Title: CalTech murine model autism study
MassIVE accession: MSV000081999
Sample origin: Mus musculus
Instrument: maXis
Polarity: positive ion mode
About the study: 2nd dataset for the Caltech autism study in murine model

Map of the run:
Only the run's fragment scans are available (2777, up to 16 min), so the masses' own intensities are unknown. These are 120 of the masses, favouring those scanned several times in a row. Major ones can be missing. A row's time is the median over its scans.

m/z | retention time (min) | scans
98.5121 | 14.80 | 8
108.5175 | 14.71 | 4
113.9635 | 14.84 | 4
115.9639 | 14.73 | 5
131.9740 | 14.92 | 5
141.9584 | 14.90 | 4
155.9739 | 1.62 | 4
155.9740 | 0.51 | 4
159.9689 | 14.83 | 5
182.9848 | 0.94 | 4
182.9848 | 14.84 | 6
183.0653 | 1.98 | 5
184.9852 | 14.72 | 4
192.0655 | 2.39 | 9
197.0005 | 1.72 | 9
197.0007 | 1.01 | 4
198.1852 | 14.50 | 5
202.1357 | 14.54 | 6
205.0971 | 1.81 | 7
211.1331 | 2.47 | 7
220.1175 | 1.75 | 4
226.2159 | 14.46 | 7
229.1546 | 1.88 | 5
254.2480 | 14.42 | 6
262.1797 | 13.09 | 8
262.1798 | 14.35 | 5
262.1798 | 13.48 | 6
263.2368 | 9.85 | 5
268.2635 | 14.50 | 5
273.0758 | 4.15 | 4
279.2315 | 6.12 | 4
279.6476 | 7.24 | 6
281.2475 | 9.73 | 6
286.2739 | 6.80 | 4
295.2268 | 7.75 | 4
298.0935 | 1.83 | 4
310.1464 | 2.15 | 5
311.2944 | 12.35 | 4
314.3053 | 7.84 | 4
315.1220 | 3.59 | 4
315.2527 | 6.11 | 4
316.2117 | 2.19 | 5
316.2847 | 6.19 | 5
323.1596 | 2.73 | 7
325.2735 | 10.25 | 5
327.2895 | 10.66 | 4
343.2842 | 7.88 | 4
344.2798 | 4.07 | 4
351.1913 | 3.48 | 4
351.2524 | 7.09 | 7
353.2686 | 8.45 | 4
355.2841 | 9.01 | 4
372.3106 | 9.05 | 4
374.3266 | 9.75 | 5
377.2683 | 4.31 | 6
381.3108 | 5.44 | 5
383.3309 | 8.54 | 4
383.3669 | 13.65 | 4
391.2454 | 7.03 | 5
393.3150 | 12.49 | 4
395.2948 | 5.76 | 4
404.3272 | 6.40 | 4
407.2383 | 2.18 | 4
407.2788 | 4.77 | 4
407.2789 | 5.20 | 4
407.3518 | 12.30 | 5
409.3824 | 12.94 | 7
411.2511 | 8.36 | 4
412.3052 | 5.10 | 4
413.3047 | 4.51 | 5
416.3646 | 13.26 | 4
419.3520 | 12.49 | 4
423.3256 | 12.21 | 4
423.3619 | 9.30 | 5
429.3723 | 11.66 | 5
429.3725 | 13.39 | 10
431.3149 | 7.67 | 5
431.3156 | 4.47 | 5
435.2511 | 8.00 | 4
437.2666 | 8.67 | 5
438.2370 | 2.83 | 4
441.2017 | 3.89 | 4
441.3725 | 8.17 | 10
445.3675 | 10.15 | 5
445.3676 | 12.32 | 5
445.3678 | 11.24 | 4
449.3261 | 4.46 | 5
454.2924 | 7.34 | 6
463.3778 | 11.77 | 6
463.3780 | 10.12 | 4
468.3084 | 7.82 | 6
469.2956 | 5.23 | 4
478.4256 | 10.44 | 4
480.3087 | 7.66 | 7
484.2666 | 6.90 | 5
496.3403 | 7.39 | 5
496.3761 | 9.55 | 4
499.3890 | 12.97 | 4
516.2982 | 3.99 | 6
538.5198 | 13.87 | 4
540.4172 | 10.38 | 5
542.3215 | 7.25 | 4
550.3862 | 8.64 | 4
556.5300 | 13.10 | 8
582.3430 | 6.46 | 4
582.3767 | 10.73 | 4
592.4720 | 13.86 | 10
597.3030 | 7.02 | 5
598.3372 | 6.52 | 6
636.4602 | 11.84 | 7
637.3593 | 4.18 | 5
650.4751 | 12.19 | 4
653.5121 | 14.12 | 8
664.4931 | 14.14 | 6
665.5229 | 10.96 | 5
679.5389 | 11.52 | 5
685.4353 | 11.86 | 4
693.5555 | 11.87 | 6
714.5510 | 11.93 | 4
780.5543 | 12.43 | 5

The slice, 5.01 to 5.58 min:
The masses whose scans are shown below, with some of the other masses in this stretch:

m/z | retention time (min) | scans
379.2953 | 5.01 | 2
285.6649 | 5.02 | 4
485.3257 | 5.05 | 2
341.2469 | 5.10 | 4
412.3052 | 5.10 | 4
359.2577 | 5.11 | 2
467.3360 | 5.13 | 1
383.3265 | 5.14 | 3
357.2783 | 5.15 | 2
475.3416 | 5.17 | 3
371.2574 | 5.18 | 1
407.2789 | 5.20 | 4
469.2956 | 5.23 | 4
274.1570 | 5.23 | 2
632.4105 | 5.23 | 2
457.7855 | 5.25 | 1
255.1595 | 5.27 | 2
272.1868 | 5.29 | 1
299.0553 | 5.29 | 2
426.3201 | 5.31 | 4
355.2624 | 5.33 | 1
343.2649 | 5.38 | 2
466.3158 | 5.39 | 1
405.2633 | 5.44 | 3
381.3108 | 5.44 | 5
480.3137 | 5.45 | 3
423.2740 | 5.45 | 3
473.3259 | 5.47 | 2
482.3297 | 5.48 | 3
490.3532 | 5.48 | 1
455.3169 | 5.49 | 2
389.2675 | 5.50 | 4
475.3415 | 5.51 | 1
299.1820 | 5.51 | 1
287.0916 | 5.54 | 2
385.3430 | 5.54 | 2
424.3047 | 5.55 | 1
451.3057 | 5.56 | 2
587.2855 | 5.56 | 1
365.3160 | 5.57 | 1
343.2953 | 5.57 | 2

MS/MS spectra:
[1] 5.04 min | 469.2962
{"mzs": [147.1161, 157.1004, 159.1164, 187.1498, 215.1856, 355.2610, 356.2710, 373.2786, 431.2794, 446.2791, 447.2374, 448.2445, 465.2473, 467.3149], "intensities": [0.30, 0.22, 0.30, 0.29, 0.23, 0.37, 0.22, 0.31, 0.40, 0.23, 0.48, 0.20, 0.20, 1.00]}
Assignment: By mass alone: 159.1164 C12H15+. No formula scored well. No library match.

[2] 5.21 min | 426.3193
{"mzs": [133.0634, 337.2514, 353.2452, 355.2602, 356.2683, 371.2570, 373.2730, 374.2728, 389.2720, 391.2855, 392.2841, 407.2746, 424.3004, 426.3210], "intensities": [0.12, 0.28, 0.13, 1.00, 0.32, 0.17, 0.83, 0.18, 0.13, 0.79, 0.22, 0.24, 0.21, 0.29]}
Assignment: Ion formula C24H44NO5+; adduct and structure open. A better scan would help confirm this.

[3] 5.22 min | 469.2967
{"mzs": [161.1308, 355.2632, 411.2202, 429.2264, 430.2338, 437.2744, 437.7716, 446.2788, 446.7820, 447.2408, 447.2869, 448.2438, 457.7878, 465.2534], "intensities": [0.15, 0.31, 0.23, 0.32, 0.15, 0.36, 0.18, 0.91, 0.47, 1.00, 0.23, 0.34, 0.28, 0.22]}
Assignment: No formula scored well. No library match.

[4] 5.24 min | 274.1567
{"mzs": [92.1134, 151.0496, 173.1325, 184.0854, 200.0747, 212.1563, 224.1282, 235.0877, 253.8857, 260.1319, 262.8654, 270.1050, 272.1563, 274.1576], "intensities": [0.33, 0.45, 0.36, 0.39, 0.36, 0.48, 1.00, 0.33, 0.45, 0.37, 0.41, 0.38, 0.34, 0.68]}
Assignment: By mass alone: 173.1325 C13H17+. No formula scored well. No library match.

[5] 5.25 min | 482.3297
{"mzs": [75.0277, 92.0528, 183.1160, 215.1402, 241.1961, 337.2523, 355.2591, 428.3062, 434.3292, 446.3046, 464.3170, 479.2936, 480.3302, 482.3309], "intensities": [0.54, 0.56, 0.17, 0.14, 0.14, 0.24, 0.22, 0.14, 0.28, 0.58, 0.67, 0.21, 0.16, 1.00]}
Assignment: Ion formula C27H48NO4S+; adduct and structure open. A better scan would help confirm this.

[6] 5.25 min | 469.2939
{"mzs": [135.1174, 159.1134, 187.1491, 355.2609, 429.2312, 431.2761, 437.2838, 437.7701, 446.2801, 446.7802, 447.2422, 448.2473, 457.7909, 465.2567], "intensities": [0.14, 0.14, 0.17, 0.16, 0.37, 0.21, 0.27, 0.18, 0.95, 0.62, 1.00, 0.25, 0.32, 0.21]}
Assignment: By mass alone: 159.1134 C7H15N2O2+, 135.1174 C10H15+. No formula scored well. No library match.

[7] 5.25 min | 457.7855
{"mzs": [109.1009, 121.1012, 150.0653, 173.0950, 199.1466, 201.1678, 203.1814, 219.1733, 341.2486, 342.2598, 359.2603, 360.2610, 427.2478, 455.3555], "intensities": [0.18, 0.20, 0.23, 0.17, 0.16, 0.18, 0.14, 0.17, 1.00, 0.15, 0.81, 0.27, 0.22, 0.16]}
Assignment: By mass alone: 121.1012 C9H13+, 109.1009 C8H13+. No formula scored well. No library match.

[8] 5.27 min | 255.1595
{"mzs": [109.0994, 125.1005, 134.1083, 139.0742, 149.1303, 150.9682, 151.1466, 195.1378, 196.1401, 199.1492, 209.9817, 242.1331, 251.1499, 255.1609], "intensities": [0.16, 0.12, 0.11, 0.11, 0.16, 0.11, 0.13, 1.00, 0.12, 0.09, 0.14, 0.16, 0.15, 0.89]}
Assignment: Mass differences fit C2H4O2 to 195.1378. Tentative formulas, best first: C14H23O4+ 0.11. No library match.

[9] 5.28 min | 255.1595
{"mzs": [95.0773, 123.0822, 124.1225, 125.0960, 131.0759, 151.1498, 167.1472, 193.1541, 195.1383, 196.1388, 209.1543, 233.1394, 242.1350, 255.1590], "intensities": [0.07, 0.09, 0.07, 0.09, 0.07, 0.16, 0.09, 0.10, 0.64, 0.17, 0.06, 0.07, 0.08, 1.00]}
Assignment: Tentative composition C14H23O4+. A better scan would help confirm this.

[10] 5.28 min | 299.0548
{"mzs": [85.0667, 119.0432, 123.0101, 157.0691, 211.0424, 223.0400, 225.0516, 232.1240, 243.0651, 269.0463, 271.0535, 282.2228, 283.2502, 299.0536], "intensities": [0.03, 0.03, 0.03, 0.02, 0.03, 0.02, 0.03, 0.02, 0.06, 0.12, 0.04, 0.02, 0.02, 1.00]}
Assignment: Likely formula C16H10O6 ([M+H]+, ion C16H11O6+).

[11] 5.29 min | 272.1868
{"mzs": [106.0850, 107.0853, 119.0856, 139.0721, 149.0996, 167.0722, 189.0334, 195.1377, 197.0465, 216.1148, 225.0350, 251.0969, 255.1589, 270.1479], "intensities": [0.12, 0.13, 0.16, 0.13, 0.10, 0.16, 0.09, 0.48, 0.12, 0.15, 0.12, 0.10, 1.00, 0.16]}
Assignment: By mass alone: 107.0853 C8H11+. No formula scored well. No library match.

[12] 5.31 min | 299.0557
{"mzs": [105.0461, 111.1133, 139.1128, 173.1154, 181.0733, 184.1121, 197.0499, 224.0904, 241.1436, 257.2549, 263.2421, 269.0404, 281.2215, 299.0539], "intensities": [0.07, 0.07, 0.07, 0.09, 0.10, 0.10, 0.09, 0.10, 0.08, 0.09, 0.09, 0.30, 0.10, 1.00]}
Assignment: Tentative composition C16H11O6+. A better scan would help confirm this.

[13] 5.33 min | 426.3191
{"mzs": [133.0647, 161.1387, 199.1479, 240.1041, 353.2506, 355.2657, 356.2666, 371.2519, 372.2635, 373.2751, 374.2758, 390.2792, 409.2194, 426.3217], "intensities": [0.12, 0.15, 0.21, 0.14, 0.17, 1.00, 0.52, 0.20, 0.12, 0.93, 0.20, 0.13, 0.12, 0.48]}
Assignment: Tentative composition C24H44NO5+. A better scan would help confirm this.

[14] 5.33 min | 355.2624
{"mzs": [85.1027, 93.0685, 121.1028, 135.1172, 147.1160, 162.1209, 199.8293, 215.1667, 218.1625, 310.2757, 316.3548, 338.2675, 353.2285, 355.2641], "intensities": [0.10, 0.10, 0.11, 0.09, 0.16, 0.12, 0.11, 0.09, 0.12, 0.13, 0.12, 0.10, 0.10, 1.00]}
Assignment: Tentative composition C24H35O2+.

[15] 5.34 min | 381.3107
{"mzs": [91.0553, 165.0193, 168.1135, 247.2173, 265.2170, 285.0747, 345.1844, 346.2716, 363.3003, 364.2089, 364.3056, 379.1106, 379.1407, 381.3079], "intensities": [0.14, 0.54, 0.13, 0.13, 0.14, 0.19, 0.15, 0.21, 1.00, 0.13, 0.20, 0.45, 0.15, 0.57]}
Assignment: Mass differences fit H2O to 363.3003. No formula scored well. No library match.

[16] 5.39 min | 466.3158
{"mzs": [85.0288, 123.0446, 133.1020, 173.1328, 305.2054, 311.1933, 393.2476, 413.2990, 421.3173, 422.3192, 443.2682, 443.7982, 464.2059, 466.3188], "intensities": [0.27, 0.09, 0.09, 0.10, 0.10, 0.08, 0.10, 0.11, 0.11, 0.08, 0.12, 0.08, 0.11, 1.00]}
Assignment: Tentative composition C26H44NO6+.

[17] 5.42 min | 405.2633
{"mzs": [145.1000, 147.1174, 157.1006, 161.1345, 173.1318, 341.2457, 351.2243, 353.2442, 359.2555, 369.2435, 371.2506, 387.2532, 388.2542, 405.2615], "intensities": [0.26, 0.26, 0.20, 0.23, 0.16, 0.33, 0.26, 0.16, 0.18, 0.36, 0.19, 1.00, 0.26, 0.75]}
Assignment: Ion formula C24H37O5+; adduct and structure open. (p = 1.00). Class: Steroids and steroid derivatives.
Structure candidates for C24H36O5 [M+H]+, most likely first:
  2beta,3beta-Dihydroxy-6-oxo-5alpha-chol-7-en-24-oic acid, CC(CCC(=O)O)C1CCC2C3=CC(=O)C4CC(O)C(O)CC4(C)C3CCC21C: 0.21
  3alpha-Hydroxy-1,7-dioxo-5beta-cholan-24-oic Acid, CC(CCC(=O)O)C1CCC2C3C(=O)CC4CC(O)CC(=O)C4(C)C3CCC12C: 0.07
  7beta-hydroxy-3,12-dioxo-5beta-cholan-24-oate, CC(CCC(=O)O)C1CCC2C3C(O)CC4CC(=O)CCC4(C)C3CC(=O)C12C: 0.05
  not listed: 0.67
Peaks:
  147.1174 = C11H15+
  157.1006 = C12H13+
  173.1318 = C13H17+
  369.2435 = C24H33O3+ (2 H2O lost)
  387.2532 = C24H35O4+ (H2O lost)
  405.2615 = C24H37O5+ precursor

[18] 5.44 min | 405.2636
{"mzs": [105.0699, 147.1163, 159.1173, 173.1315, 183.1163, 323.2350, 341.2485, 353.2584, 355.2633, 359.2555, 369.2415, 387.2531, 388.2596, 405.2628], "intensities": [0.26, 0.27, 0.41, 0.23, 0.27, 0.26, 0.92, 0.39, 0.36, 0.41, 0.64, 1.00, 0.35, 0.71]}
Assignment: Ion formula C24H37O5+; adduct and structure open. (p = 1.00).
Structure candidates for C24H36O5 [M+H]+, most likely first:
  2beta,3beta-Dihydroxy-6-oxo-5alpha-chol-7-en-24-oic acid, CC(CCC(=O)O)C1CCC2C3=CC(=O)C4CC(O)C(O)CC4(C)C3CCC21C: 0.14
  6,7-diketolithocholic acid, CC(CCC(=O)O)C1CCC2C3C(=O)C(=O)C4CC(O)CCC4(C)C3CCC12C: 0.05
  not listed: 0.81
Peaks:
  105.0699 = C8H9+
  147.1163 = C11H15+
  159.1173 = C12H15+
  173.1315 = C13H17+
  183.1163 = C14H15+
  341.2485 = C23H33O2+ (CH2O2 + H2O lost)
  369.2415 = C24H33O3+ (2 H2O lost)
  387.2531 = C24H35O4+ (H2O lost)
  388.2596 = C24H36O4+•
  405.2628 = C24H37O5+ precursor

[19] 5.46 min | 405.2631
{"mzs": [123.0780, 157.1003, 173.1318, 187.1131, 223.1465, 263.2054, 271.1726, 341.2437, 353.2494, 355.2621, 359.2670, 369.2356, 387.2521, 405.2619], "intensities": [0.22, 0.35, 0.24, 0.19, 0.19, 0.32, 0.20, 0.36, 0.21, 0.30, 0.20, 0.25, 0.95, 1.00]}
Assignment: Likely formula C24H36O5 ([M+H]+, ion C24H37O5+).

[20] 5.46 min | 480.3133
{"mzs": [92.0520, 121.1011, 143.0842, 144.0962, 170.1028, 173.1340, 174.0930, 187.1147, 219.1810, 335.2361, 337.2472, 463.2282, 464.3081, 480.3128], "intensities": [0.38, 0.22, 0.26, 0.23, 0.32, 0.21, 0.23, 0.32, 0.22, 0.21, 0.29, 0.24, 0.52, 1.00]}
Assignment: Ion formula C27H46NO4S+; adduct and structure open. A better scan would help confirm this.

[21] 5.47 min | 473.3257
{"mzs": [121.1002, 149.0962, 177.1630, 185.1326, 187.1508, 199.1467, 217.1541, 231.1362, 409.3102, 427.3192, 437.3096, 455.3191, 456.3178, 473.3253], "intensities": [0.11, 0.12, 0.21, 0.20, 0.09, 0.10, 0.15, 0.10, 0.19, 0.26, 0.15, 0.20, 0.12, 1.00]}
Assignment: Ion formula C29H45O5+; adduct and structure open.

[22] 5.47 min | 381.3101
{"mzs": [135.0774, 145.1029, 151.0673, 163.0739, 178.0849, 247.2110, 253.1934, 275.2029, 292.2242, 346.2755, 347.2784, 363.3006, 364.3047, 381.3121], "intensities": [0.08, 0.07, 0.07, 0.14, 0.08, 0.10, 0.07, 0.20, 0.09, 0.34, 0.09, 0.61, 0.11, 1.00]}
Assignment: Tentative composition C22H41N2O3+. A better scan would help confirm this.

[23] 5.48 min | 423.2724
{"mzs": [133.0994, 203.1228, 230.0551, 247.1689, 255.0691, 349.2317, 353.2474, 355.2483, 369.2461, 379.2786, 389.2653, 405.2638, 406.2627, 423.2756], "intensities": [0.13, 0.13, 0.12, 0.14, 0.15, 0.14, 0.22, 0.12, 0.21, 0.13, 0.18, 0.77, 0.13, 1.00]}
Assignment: Ion formula C24H39O6+; adduct and structure open. A better scan would help confirm this.

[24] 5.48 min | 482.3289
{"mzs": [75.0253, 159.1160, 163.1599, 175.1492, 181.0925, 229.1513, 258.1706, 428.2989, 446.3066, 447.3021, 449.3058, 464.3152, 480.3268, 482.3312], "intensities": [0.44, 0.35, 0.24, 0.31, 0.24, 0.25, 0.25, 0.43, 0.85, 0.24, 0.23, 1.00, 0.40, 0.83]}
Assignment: Ion formula C27H48NO4S+; adduct and structure open. A better scan would help confirm this.

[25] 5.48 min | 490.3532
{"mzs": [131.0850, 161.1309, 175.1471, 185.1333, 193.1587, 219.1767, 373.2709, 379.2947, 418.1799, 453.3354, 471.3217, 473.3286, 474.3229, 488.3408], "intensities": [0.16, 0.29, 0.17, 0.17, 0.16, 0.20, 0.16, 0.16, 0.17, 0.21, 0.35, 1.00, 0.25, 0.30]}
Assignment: Tentative composition C29H48NO5+.

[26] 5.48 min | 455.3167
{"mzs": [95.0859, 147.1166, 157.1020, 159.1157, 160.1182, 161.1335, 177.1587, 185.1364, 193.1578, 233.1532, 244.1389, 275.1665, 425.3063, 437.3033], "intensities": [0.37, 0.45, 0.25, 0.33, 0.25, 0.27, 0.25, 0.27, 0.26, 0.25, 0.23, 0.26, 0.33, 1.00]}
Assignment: Mass differences fit CH2O to 425.3063. By mass alone: 147.1166 C11H15+, 95.0859 C7H11+. No formula scored well. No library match.

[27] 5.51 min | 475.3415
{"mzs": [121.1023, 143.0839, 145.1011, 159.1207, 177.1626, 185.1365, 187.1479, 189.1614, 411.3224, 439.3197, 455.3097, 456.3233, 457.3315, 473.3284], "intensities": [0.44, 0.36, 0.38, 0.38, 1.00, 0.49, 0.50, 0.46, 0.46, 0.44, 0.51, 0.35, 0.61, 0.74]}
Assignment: Tentative composition C29H47O5+.

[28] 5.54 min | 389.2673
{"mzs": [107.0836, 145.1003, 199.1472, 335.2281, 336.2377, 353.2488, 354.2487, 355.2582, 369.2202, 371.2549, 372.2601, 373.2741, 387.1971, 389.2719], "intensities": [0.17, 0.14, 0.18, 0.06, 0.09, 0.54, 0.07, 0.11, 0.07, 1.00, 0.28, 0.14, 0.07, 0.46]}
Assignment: Tentative composition C24H37O4+.

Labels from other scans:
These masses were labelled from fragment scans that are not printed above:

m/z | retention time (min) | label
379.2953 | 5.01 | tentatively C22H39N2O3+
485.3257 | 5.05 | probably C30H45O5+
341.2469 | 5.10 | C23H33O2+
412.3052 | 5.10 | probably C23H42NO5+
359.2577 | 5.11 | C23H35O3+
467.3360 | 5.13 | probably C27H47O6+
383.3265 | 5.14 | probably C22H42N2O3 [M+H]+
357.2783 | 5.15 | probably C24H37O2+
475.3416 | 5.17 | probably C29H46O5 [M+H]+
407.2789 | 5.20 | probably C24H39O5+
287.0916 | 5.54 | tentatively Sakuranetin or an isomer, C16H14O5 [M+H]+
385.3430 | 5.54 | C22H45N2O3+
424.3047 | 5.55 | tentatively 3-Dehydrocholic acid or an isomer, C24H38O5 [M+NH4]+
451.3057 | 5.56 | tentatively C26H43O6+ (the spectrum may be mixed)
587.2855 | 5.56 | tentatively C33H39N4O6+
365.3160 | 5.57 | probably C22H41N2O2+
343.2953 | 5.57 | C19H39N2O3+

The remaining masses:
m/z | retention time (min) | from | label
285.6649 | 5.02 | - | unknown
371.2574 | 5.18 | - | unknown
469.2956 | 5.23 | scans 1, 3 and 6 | unknown
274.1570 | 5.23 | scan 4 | unknown
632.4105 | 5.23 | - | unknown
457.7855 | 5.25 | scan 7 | unknown
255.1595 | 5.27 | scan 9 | tentatively C14H23O4+
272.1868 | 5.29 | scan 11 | unknown
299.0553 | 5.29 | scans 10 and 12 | probably C16H10O6 [M+H]+
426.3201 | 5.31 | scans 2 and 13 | probably C24H44NO5+
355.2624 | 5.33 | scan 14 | tentatively C24H35O2+
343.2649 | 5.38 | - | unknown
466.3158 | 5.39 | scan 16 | tentatively C26H44NO6+
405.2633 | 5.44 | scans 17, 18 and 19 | probably C24H36O5 [M+H]+
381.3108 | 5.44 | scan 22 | tentatively C22H41N2O3+
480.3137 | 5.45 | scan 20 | probably C27H46NO4S+
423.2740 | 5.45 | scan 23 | probably C24H39O6+
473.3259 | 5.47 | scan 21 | probably C29H45O5+
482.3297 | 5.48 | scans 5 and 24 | probably C27H48NO4S+
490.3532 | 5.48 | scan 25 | tentatively C29H48NO5+
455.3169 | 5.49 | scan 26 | unknown
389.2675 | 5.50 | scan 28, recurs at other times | tentatively C24H37O4+ (perhaps background, or a peak's tail)
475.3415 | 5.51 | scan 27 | tentatively C29H47O5+
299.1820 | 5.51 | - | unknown